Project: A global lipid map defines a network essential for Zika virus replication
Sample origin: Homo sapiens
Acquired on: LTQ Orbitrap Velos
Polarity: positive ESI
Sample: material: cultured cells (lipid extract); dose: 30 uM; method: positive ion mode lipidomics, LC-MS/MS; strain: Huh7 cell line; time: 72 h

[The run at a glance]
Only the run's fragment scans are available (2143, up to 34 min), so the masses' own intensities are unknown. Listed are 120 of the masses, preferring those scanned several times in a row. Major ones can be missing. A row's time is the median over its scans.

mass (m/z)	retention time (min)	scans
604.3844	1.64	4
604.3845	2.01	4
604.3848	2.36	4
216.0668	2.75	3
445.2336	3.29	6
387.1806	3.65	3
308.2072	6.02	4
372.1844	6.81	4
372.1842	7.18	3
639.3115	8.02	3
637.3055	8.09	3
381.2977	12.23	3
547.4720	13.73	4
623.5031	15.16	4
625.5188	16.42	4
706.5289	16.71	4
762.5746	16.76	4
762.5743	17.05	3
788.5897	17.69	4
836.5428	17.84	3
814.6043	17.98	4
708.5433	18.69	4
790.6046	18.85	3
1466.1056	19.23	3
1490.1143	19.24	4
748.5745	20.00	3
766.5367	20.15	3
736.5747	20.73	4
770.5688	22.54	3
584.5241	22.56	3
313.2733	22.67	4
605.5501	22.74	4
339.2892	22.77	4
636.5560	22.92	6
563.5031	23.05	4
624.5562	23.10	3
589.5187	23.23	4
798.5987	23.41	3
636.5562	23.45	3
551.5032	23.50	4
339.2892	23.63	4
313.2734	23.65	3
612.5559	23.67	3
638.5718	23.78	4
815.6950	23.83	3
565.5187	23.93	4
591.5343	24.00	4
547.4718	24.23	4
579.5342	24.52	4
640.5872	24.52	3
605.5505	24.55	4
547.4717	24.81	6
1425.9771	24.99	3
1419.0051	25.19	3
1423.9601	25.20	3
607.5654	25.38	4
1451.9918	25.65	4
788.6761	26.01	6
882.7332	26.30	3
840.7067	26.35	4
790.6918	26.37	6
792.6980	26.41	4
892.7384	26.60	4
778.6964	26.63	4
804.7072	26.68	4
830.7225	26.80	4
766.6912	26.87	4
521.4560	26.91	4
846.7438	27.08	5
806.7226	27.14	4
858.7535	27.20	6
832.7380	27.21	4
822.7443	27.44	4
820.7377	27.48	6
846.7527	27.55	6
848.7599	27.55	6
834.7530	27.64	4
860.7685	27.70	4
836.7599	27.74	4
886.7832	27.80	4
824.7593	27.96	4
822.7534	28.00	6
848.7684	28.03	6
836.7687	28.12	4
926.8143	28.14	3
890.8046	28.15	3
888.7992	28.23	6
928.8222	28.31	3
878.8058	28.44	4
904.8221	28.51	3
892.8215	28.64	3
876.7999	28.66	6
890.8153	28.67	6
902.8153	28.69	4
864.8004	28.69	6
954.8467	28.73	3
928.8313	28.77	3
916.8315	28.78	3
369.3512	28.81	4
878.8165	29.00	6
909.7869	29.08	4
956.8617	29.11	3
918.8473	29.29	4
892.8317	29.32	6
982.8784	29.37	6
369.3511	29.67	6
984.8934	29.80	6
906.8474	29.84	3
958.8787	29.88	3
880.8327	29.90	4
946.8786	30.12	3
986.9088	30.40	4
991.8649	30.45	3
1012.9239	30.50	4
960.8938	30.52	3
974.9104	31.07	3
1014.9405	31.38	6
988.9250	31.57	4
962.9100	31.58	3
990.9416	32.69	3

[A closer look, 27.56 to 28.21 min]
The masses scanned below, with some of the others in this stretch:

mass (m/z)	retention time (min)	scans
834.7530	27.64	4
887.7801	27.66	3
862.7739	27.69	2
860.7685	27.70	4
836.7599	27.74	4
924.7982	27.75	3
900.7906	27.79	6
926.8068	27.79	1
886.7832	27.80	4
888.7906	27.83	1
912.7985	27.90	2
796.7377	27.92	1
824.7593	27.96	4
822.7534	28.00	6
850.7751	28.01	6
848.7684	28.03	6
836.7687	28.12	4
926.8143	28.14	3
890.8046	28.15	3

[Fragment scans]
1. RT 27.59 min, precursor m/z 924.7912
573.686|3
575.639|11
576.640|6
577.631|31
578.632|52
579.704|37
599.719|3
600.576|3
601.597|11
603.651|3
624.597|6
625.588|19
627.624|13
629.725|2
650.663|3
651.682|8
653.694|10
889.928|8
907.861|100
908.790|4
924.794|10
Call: Best ion formula, uncertain: C59H104NO6+. What was isolated is the M+2 isotope of that ion.

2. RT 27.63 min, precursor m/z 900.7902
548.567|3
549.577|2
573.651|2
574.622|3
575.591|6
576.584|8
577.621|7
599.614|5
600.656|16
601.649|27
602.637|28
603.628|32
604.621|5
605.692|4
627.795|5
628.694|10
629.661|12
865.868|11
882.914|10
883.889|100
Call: Best ion formula, uncertain: C57H104NO6+. What was isolated is the M+2 isotope of that ion.

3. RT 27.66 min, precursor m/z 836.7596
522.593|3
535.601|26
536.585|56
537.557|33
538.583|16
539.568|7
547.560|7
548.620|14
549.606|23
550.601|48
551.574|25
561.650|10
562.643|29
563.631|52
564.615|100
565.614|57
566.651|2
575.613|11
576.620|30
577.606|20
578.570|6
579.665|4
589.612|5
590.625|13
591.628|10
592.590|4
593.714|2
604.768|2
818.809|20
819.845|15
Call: Best ion formula, uncertain: C52H100NO6+. What was isolated is the M+2 isotope of that ion.

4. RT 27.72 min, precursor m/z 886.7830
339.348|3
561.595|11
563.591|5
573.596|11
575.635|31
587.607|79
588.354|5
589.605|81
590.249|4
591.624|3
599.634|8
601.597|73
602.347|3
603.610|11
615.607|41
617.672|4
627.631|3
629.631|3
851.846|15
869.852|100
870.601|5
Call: Composition C56H104NO6+; not identified further. This scan alone may not settle the call.

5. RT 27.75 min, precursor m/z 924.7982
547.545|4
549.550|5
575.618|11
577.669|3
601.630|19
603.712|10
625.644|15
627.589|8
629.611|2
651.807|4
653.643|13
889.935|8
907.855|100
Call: Best ion formula, uncertain: C59H106NO6+. This scan alone may not settle the call. Much of the strong signal is not assigned to this ion.

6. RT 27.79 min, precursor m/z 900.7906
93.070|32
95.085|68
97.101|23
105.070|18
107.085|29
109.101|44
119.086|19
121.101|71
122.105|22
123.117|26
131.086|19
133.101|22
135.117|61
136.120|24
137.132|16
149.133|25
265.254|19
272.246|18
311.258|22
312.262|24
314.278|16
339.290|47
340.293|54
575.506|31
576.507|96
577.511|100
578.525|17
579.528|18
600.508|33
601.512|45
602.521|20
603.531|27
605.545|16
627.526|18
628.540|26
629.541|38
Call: Best ion formula, uncertain: C57H104NO6+. What was isolated is the M+2 isotope of that ion.

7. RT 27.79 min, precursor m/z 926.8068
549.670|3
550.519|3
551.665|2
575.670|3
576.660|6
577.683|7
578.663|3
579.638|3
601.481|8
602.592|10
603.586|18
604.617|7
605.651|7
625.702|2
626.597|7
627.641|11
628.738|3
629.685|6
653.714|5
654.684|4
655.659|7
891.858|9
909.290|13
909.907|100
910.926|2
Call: Composition C59H106NO6+; not identified further. What was isolated is the M+2 isotope of that ion.

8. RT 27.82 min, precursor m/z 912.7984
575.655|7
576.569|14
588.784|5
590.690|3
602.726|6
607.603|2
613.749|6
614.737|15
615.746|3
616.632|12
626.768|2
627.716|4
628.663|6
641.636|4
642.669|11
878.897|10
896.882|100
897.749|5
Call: Best ion formula, uncertain: C58H106NO6+. Much of the strong signal is not assigned to this ion.

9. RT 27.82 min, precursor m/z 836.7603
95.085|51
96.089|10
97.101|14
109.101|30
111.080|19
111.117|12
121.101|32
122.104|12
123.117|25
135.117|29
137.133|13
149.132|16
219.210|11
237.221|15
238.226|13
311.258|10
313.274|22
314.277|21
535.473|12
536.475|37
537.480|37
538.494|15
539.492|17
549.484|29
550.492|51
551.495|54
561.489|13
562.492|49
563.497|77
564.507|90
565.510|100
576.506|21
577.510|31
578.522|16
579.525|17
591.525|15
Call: Best ion formula, uncertain: C52H100NO6+. What was isolated is the M+2 isotope of that ion.

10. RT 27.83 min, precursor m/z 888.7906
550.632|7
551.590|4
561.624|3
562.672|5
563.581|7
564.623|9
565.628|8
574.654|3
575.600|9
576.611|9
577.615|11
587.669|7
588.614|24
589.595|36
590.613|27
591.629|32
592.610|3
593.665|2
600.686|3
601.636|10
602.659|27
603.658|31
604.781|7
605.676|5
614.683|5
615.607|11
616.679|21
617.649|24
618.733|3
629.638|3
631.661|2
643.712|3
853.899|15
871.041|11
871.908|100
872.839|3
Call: Best ion formula, uncertain: C56H104NO6+. What was isolated is the M+2 isotope of that ion.

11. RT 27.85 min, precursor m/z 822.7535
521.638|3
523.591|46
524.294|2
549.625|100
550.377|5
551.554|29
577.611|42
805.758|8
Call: Composition C51H100NO6+; not identified further. This scan alone may not settle the call.

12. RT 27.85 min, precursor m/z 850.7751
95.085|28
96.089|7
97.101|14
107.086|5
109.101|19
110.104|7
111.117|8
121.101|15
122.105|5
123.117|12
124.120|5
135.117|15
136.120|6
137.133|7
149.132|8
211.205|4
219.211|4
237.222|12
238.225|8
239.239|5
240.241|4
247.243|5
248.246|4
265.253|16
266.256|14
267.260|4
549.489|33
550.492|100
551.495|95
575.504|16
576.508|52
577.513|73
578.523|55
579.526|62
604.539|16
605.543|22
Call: Composition C53H102NO6+; not identified further. What was isolated is the M+2 isotope of that ion.

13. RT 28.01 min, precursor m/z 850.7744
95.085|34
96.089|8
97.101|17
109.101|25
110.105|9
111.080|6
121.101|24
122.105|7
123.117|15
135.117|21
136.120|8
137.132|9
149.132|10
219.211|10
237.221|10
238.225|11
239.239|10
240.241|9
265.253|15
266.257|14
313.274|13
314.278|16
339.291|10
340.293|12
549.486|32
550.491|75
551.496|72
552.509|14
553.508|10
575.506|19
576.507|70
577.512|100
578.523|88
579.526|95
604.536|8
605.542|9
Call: Composition C53H102NO6+; not identified further. What was isolated is the M+2 isotope of that ion.

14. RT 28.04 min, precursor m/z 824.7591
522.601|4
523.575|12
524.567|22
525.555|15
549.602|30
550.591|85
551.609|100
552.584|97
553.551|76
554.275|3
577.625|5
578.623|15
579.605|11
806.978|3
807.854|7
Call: Best ion formula, uncertain: C51H100NO6+. What was isolated is the M+2 isotope of that ion.

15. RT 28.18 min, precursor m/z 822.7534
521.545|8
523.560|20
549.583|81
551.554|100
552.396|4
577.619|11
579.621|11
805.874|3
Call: Best ion formula, uncertain: C51H100NO6+. This scan alone may not settle the call. Much of the strong signal is not assigned to this ion.

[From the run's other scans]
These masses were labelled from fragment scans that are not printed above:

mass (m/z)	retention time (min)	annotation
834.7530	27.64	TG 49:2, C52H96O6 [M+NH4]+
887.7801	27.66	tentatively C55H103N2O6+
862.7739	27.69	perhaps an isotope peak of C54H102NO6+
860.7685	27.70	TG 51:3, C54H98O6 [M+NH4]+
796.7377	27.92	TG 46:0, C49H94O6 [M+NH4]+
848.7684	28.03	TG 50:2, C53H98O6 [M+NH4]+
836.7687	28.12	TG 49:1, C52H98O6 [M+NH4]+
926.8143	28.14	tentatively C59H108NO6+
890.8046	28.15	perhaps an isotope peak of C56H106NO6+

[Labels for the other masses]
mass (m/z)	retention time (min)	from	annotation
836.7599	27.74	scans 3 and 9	perhaps an isotope peak of C52H100NO6+
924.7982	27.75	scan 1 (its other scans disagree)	perhaps an isotope peak of C59H104NO6+
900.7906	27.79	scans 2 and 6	perhaps an isotope peak of C57H104NO6+
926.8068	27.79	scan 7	perhaps an isotope peak of C59H106NO6+
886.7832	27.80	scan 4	probably C56H104NO6+
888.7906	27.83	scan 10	perhaps an isotope peak of C56H104NO6+
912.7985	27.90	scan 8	tentatively C58H106NO6+ (the spectrum may be mixed)
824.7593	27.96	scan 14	perhaps an isotope peak of C51H100NO6+
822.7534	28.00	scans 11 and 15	probably C51H100NO6+
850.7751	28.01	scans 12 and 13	perhaps an isotope peak of C53H102NO6+